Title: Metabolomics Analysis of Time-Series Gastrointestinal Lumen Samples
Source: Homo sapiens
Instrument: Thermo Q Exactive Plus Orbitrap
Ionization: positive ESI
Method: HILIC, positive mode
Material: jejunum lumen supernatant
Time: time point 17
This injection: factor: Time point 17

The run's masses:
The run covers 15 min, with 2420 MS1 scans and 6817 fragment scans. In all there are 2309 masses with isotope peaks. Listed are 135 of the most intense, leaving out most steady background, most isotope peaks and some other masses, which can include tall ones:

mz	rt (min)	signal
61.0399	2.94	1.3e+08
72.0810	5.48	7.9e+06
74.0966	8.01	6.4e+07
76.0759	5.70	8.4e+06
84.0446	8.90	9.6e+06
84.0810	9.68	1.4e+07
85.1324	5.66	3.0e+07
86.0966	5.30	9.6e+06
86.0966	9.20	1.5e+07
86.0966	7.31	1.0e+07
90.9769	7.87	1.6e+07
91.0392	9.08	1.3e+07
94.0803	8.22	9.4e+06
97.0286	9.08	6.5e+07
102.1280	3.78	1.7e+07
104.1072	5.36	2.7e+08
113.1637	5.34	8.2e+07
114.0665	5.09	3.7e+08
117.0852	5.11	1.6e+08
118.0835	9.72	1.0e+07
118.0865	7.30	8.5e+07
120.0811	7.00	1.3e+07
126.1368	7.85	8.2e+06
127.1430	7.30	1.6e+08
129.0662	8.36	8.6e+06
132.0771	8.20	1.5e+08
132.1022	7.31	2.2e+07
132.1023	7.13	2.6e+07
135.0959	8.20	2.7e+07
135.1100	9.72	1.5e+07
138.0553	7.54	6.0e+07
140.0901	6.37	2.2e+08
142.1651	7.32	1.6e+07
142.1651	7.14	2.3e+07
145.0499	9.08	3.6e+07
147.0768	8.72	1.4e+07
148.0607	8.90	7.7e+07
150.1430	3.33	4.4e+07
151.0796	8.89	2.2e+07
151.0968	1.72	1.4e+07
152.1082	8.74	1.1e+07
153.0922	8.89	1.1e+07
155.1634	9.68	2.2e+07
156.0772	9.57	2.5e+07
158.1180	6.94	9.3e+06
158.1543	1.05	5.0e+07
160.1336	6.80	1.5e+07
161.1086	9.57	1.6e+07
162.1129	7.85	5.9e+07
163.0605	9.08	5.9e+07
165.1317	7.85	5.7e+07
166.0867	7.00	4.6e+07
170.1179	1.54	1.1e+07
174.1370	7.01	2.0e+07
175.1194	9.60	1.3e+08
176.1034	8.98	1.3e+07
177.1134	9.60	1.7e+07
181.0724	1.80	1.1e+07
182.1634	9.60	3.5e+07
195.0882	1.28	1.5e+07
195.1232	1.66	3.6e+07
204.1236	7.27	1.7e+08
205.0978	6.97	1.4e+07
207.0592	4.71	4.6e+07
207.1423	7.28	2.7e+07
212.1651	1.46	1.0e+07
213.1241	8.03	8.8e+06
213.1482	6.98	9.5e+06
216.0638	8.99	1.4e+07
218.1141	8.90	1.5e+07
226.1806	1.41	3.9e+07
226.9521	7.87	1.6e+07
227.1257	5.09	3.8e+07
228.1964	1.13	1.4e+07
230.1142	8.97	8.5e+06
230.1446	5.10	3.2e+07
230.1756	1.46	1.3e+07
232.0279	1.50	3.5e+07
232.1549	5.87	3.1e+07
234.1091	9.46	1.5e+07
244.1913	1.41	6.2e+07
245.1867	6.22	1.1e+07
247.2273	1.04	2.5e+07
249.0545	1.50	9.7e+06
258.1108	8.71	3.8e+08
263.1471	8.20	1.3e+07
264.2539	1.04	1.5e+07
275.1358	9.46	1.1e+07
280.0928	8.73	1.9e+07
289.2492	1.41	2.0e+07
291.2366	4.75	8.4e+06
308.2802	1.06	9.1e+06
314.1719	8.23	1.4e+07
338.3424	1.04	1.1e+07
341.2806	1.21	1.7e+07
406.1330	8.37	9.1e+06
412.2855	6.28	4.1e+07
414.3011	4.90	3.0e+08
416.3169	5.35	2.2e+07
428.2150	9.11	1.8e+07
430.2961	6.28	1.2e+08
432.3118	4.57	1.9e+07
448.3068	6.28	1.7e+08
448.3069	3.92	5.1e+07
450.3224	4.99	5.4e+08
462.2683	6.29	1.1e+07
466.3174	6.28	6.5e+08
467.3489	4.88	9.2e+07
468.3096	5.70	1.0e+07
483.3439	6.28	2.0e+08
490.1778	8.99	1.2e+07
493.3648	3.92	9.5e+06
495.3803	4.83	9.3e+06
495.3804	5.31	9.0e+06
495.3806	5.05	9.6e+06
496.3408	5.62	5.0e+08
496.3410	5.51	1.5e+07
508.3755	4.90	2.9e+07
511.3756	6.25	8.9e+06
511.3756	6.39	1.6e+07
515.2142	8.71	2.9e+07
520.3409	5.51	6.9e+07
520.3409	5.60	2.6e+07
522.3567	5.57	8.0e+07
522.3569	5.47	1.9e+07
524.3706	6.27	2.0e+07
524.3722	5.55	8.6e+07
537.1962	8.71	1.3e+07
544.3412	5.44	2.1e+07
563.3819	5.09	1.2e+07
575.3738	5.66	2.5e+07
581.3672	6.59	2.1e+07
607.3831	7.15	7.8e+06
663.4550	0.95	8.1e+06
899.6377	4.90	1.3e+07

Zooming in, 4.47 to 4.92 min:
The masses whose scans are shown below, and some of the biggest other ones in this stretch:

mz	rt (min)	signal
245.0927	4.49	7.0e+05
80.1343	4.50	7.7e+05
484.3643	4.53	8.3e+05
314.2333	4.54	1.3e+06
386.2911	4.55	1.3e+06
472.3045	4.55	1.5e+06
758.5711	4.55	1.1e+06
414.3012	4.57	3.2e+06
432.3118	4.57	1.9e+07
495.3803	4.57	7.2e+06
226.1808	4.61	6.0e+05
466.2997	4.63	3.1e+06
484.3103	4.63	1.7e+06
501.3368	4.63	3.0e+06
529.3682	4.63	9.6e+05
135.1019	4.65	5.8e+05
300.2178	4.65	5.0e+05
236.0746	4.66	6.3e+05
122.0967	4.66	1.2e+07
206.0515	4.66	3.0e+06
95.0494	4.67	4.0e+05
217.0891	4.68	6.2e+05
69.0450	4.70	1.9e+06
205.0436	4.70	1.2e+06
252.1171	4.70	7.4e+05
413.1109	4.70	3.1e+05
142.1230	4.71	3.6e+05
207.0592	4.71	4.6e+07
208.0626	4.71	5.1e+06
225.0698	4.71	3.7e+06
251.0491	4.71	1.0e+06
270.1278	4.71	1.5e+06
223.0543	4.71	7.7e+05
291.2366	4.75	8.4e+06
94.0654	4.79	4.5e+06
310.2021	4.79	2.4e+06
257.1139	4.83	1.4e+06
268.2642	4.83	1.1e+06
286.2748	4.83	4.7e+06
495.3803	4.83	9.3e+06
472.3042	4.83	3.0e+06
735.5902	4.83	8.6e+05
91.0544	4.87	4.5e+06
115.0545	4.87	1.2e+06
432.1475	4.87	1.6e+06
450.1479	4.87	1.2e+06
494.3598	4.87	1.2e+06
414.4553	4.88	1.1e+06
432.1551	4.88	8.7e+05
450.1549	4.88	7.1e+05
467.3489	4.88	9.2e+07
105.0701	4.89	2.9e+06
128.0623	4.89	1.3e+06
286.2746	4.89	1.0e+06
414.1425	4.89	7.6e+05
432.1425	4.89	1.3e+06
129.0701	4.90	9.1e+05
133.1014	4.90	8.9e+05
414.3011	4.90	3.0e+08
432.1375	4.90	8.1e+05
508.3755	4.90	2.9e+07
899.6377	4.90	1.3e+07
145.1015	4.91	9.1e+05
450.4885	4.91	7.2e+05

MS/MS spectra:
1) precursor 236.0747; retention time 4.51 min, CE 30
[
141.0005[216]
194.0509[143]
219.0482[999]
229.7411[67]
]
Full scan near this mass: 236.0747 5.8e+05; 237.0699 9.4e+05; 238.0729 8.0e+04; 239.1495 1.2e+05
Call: Ion formula probably C12H14NO2S+. Estimated probability 0.90.
Peak assignments: 219.0482 = C12H11O2S+ (loss of NH3) | 141.0005 = C6H5O2S+ (loss of C6H9N)

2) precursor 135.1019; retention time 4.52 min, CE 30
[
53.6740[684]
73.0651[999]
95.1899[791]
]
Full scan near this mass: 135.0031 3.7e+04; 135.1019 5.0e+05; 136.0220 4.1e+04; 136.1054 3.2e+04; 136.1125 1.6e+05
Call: The ion is C6H15O3+. A better scan would help confirm this.

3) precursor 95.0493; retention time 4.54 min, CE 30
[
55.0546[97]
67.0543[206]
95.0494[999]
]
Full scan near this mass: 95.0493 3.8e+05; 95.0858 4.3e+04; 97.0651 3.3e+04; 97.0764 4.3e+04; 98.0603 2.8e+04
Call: The ion is C6H7O+. A better scan would help confirm this. Estimated probability 0.93.
Peak assignments: 95.0494 = precursor | 67.0543 = C5H7+ (loss of CO)

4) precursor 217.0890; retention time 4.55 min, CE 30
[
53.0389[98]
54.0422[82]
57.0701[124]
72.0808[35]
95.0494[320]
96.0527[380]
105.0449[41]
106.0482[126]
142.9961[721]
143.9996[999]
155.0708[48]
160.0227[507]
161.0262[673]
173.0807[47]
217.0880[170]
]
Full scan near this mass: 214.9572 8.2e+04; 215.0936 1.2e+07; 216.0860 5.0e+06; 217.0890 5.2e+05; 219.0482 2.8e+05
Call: Reads as magnesium adduct ion (MgC4H16N3O4Na+). Estimated probability 0.55.

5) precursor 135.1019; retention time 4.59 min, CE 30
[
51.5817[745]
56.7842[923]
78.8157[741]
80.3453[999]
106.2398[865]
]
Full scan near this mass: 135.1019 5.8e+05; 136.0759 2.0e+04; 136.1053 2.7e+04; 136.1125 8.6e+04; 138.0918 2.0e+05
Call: Ion formula probably C6H15O3+. A better scan would help confirm this. Some main peaks are unassigned, so the spectrum may be mixed.

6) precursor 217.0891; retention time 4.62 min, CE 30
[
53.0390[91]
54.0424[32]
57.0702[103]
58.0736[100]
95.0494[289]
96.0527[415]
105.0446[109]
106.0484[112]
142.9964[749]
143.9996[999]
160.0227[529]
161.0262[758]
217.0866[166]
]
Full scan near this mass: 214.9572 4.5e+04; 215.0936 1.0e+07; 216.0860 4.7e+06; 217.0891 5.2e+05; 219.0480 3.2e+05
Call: Reads as magnesium adduct ion (MgC4H16N3O4Na+). Estimated probability 0.55.

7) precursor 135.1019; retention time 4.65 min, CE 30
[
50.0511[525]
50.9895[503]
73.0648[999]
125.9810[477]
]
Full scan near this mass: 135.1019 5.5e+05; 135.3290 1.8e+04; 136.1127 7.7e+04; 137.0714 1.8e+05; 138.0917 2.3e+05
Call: Ion C6H15O3+, likely [M+H]+ of C6H14O3; structure open. Some main peaks are unassigned, so the spectrum may be mixed.

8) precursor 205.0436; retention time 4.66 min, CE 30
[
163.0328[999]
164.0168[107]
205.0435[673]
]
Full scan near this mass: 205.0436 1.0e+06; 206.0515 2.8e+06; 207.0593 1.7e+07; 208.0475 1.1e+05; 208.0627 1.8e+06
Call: Ion C10H9N2OS+, likely [M+H]+ of C10H8N2OS; structure open. Estimated probability 0.79.
Peak assignments: 205.0435 = precursor | 164.0168 = C8H6NOS+ (loss of C2H3N) | 163.0328 = C8H7N2S+ (loss of C2H2O)

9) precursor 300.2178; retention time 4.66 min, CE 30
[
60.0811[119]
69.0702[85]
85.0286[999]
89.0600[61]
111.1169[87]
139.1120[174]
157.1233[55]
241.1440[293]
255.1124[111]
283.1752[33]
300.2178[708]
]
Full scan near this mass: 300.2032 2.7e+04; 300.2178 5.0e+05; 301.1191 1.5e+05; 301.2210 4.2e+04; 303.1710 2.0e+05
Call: Level 3: CAR 9:1 | C16H29NO4 | [M+H]+.
Peak assignments: 300.2178 = precursor | 241.1440 = C13H21O4+ (loss of C3H9N) | 157.1233 = C9H17O2+ | 139.1120 = C9H15O+ | 111.1169 = C8H15+ | 85.0286 = C4H5O2+ | 69.0702 = C5H9+ | 60.0811 = C3H10N+

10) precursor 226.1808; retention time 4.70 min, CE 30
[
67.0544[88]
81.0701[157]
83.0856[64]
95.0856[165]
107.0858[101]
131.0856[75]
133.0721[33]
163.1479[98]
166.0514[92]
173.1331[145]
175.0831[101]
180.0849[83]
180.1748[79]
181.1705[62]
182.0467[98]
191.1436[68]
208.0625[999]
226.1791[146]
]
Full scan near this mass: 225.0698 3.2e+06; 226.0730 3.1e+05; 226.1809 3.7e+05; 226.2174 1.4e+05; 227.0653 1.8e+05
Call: Ion formula probably C13H24NO2+. The spectrum may be mixed.

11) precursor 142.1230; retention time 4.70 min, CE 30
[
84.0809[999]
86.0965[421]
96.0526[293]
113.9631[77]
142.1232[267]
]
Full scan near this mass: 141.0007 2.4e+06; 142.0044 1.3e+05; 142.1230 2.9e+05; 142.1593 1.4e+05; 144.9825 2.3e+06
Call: The ion is C8H16NO+. Estimated probability 0.99.
Ranked candidates for C8H16NO [M]+: 1-methyl-1-(oxiran-2-ylmethyl)pyrrolidin-1-ium, C[N+]1(CC2CO2)CCCC1: 12% | not listed: 88%
Peak assignments: 142.1232 = precursor | 86.0965 = C5H12N+ (loss of C3H4O) | 84.0809 = C5H10N+ (loss of C3H6O)

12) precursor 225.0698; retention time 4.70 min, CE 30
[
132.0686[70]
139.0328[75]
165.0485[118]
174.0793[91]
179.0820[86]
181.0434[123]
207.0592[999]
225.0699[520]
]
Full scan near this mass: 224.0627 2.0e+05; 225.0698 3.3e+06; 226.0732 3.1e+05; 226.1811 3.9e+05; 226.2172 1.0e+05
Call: Ion C10H13N2O2S+, likely [M+H]+ of C10H12N2O2S; structure open. Estimated probability 0.72.
Peak assignments: 225.0699 = precursor | 207.0592 = C10H11N2OS+ (loss of H2O) | 181.0434 = C8H9N2OS+ (loss of C2H4O) | 179.0820 = C9H11N2O2+ (loss of CH2S) | 165.0485 = C8H9N2S+ (loss of C2H4O2) | 139.0328 = C6H7N2S+ (loss of C4H6O2)

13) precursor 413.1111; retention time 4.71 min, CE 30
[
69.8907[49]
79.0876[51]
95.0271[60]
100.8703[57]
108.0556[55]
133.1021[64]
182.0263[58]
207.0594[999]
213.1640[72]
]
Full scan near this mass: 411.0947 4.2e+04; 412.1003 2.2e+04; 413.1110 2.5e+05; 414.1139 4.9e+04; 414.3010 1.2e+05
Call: Possibly a dimer of the ion at 207.0594. Fragments with one fitting formula: 108.0556 C5H6N3+. Ranked ion formulas (unconfirmed): C20H21N4O2S2+, score 0.42.

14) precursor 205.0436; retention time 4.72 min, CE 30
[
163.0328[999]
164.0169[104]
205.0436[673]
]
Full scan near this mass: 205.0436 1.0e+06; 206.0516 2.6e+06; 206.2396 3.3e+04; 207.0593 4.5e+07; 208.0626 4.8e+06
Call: Ion C10H9N2OS+, likely [M+H]+ of C10H8N2OS; structure open. A better scan would help confirm this. Estimated probability 0.73.
Peak assignments: 205.0436 = precursor | 164.0169 = C8H6NOS+ (loss of C2H3N) | 163.0328 = C8H7N2S+ (loss of C2H2O)

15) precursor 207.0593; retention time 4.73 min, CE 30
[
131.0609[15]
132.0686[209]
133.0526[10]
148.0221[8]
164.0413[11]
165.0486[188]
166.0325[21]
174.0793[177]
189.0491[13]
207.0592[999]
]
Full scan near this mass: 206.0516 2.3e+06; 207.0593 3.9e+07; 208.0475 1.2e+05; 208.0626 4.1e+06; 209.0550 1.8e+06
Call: Elutes with scan 12, and together they fit one molecule, C10H12N2O2S, as [M+H]+ there and [M+H-H2O]+ here. So this ion is probably C10H11N2OS+.
Peak assignments: 207.0592 = precursor | 189.0491 = C10H9N2S+ (loss of H2O) | 174.0793 = C10H10N2O+• | 166.0325 = C8H8NOS+ (loss of C2H3N) | 165.0486 = C8H9N2S+ (loss of C2H2O) | 148.0221 = C8H6NS+ (loss of C2H5NO) | 132.0686 = C8H8N2+• | 131.0609 = C8H7N2+ (loss of C2H4OS)

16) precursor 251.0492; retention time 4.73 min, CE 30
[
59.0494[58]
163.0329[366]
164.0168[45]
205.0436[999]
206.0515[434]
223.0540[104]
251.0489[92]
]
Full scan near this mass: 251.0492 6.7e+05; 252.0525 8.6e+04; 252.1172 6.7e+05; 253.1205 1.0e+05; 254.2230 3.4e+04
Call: Ion C11H11N2O3S+, likely [M+H]+ of C11H10N2O3S; structure open. Estimated probability 0.86.
Peak assignments: 251.0489 = precursor | 223.0540 = C10H11N2O2S+ (loss of CO) | 206.0515 = C10H10N2OS+• | 205.0436 = C10H9N2OS+ (loss of CH2O2) | 164.0168 = C8H6NOS+ (loss of C3H5NO2) | 163.0329 = C8H7N2S+ (loss of C3H4O3) | 59.0494 = C3H7O+

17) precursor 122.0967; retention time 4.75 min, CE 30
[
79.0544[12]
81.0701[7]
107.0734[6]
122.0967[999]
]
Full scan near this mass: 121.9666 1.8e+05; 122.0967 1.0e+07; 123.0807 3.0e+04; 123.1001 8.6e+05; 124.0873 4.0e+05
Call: The ion is C8H12N+. Estimated probability 1.00.
Peak assignments: 122.0967 = precursor | 107.0734 = C7H9N+• | 81.0701 = C6H9+ (loss of C2H3N) | 79.0544 = C6H7+ (loss of C2H5N)

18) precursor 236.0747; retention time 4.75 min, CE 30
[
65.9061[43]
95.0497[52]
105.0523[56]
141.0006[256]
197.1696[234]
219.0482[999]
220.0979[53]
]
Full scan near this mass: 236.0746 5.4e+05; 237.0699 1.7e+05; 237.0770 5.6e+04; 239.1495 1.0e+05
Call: C12H10O2S, seen as [M+NH4]+; assigned to Diphenylsulfone, O=S(=O)(c1ccccc1)c1ccccc1. Estimated probability 0.93. Class: Benzene and substituted derivatives.
Ranked candidates for C12H10O2S [M+NH4]+: Diphenylsulfone, O=S(=O)(c1ccccc1)c1ccccc1: 93% | not listed: 7%
Peak assignments: 219.0482 = C12H11O2S+ (loss of NH3) | 141.0006 = C6H5O2S+ (*S(=O)(=O)c1ccccc1) | 95.0497 = C6H7O+

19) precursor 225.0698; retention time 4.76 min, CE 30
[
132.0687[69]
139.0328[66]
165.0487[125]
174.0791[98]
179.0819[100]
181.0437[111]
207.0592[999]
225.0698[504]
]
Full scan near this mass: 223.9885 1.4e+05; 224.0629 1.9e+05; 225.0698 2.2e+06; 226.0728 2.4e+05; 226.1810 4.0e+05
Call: Ion C10H13N2O2S+, likely [M+H]+ of C10H12N2O2S; structure open. Estimated probability 0.72. Class: Benzothiazines.
Peak assignments: 225.0698 = precursor | 207.0592 = C10H11N2OS+ (loss of H2O) | 181.0437 = C8H9N2OS+ (loss of C2H4O) | 179.0819 = C9H11N2O2+ (loss of CH2S) | 165.0487 = C8H9N2S+ (loss of C2H4O2) | 139.0328 = C6H7N2S+ (loss of C4H6O2)

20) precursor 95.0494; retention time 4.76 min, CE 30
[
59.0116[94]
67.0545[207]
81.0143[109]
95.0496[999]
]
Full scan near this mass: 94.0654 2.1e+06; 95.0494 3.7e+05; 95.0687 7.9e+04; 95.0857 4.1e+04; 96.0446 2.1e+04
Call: Ion formula probably C6H7O+. Estimated probability 0.84.
Peak assignments: 95.0496 = precursor | 67.0545 = C5H7+ (loss of CO)

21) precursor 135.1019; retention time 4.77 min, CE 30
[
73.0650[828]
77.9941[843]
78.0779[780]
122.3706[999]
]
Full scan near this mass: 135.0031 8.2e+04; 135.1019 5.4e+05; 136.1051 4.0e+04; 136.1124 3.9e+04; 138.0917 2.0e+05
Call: Ion C6H15O3+, likely [M+H]+ of C6H14O3; structure open. Some main peaks are unassigned, so the spectrum may be mixed.

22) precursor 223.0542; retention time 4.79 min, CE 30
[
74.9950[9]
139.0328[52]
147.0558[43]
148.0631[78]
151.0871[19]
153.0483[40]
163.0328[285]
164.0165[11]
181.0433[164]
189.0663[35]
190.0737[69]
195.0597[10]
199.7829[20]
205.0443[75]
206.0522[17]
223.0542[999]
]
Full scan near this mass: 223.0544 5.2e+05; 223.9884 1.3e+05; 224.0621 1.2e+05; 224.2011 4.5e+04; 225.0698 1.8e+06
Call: Elutes with scan 16, which has this ion among its fragments, so it may be a piece broken off in the ion source. From this scan alone: Ion C10H11N2O2S+, likely [M+H]+ of C10H10N2O2S; structure open. Estimated probability 0.92.
Ranked candidates for C10H10N2O2S [M+H]+: N-(3-oxo-4H-1,4-benzothiazin-6-yl)acetamide, CC(=O)Nc1ccc2c(c1)NC(=O)CS2: 17% | CC(=O)Nc1ccc2c(c1)SCC(=O)N2 (in silico): 8% | not listed: 75%
Peak assignments: 223.0542 = precursor | 205.0443 = C10H9N2OS+ (loss of H2O) | 190.0737 = C10H10N2O2+• | 189.0663 = C10H9N2O2+ (loss of H2S) | 181.0433 = C8H9N2OS+ (loss of C2H2O) | 164.0165 = C8H6NOS+ (loss of C2H5NO) | 163.0328 = C8H7N2S+ (loss of C2H4O2) | 153.0483 = C7H9N2S+ (loss of C3H2O2) | 151.0871 = C8H11N2O+ (loss of C2OS) | 148.0631 = C8H8N2O+• | 147.0558 = C8H7N2O+ (loss of C2H4OS) | 139.0328 = C6H7N2S+ (loss of C4H4O2)

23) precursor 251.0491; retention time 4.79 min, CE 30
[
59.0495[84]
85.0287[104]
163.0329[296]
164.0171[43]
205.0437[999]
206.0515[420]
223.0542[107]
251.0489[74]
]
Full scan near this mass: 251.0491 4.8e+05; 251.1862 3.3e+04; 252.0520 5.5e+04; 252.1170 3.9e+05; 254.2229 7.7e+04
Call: Ion C11H11N2O3S+, likely [M+H]+ of C11H10N2O3S; structure open. Estimated probability 0.86.
Peak assignments: 251.0489 = precursor | 223.0542 = C10H11N2O2S+ (loss of CO) | 206.0515 = C10H10N2OS+• | 205.0437 = C10H9N2OS+ (loss of CH2O2) | 164.0171 = C8H6NOS+ (loss of C3H5NO2) | 163.0329 = C8H7N2S+ (loss of C3H4O3) | 85.0287 = C4H5O2+ | 59.0495 = C3H7O+

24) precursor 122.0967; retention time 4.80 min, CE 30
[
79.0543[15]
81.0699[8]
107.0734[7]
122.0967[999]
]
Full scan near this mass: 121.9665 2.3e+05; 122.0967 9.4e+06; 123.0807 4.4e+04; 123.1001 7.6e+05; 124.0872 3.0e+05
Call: The ion is C8H12N+. Estimated probability 1.00.
Peak assignments: 122.0967 = precursor | 107.0734 = C7H9N+• | 81.0699 = C6H9+ (loss of C2H3N) | 79.0543 = C6H7+ (loss of C2H5N)

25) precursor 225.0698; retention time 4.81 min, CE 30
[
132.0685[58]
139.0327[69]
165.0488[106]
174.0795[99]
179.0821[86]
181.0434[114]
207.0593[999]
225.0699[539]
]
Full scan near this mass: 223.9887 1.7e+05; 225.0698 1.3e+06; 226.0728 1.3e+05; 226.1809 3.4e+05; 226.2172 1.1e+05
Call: Ion C10H13N2O2S+, likely [M+H]+ of C10H12N2O2S; structure open. Estimated probability 0.72. Class: Benzothiazines.
Peak assignments: 225.0699 = precursor | 207.0593 = C10H11N2OS+ (loss of H2O) | 181.0434 = C8H9N2OS+ (loss of C2H4O) | 179.0821 = C9H11N2O2+ (loss of CH2S) | 165.0488 = C8H9N2S+ (loss of C2H4O2) | 139.0327 = C6H7N2S+ (loss of C4H6O2)

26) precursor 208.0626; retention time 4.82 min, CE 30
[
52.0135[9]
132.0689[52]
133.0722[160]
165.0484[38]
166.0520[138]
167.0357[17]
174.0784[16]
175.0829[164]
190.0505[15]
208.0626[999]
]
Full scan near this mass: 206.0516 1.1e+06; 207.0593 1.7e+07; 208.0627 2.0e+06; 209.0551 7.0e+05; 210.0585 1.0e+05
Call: The ion is C10H11N2OS+. The selected precursor is its M+1 isotope peak.

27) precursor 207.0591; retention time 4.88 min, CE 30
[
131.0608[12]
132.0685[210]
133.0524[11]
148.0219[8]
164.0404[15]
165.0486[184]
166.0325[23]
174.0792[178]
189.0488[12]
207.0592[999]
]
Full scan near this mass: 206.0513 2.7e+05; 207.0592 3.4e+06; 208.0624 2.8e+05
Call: Elutes with scan 12, and the two masses fit one molecule, C10H12N2O2S, as [M+H]+ there and [M+H-H2O]+ here. So this ion is probably C10H11N2OS+.
Peak assignments: 207.0592 = precursor | 189.0488 = C10H9N2S+ (loss of H2O) | 174.0792 = C10H10N2O+• | 166.0325 = C8H8NOS+ (loss of C2H3N) | 165.0486 = C8H9N2S+ (loss of C2H2O) | 132.0685 = C8H8N2+• | 131.0608 = C8H7N2+ (loss of C2H4OS)

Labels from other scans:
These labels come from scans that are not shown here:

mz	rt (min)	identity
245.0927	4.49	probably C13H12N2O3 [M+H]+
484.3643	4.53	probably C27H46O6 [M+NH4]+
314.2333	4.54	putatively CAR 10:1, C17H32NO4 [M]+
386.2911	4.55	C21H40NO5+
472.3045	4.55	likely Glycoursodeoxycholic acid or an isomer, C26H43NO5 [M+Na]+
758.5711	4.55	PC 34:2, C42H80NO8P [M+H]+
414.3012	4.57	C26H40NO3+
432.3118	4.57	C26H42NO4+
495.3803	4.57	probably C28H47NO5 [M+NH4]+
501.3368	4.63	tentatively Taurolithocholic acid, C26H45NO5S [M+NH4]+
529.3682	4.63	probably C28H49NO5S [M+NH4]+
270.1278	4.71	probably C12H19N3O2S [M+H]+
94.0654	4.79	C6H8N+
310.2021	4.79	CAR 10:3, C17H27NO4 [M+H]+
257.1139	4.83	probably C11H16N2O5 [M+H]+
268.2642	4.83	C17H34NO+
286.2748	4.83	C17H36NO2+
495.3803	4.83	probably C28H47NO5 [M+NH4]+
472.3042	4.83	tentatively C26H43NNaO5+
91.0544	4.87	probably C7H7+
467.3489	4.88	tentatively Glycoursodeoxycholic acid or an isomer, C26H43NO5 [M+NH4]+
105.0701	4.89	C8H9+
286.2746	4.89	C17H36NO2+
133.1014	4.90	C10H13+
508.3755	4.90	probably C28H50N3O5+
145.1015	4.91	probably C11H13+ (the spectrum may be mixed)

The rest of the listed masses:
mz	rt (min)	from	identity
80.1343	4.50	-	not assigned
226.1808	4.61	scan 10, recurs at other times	tentatively C13H24NO2+ (the spectrum may be mixed) (perhaps background, or a peak's tail)
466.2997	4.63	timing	probably [M+H-H2O]+ of the molecule that gives 501.3368 (tentatively Taurolithocholic acid)
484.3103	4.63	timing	probably [M+H]+ of the molecule that gives 501.3368 (tentatively Taurolithocholic acid)
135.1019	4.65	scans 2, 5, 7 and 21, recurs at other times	probably C6H14O3 [M+H]+ (the spectrum may be mixed) (perhaps background, or a peak's tail)
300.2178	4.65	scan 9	CAR 9:1, C16H29NO4 [M+H]+
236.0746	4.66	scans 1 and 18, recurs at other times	Diphenylsulfone, C12H10O2S [M+NH4]+, usually a lab contaminant (perhaps background, or a peak's tail)
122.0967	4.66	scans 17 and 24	C8H12N+
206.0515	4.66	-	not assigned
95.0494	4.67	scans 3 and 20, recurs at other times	probably C6H7O+ (perhaps background, or a peak's tail)
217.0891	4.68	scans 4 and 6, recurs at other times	probably a magnesium adduct ion (perhaps background, or a peak's tail)
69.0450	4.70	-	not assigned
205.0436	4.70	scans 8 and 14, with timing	C10H9N2OS+, probably an in-source fragment of the molecule that gives 251.0491 (C11H10N2O3S)
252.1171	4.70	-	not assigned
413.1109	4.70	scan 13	not assigned
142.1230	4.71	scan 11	C8H16NO+
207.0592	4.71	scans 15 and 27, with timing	probably [M+H-H2O]+ of the molecule that gives 225.0698 (C10H12N2O2S)
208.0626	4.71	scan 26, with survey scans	probably an isotope peak of 207.0592
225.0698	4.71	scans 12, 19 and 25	probably C10H12N2O2S [M+H]+
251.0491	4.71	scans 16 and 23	probably C11H10N2O3S [M+H]+
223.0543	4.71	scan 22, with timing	C10H11N2O2S+, probably an in-source fragment of the molecule that gives 251.0491 (C11H10N2O3S)
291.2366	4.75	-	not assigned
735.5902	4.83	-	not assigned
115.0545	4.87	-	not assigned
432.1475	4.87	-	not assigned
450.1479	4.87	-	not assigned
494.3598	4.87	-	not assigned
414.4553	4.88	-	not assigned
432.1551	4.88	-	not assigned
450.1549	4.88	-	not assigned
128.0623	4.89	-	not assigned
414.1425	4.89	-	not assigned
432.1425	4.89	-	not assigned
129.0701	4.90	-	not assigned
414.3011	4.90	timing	probably [M+H-2H2O]+ of the molecule that gives 467.3489 (tentatively Glycoursodeoxycholic acid or an isomer)
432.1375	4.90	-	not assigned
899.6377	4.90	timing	probably [2M+H]+ of the molecule that gives 467.3489 (tentatively Glycoursodeoxycholic acid or an isomer)
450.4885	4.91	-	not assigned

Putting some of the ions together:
- At 4.63 min, 3 masses probably come from one molecule, tentatively Taurolithocholic acid (C26H45NO5S): 501.3368 [M+NH4]+, 484.3103 [M+H]+ and 466.2997 [M+H-H2O]+.
- At 4.71 min, 2 masses probably come from one molecule, C10H12N2O2S: 225.0698 [M+H]+ and 207.0592 [M+H-H2O]+.
- At 4.71 min, 3 masses probably come from one molecule, C11H10N2O3S: 251.0491 [M+H]+, 205.0436 fragment and 223.0543 fragment.
- At 4.88 min, 3 masses probably come from one molecule, tentatively Glycoursodeoxycholic acid or an isomer (C26H43NO5): 467.3489 [M+NH4]+, 414.3011 [M+H-2H2O]+ and 899.6377 [2M+H]+.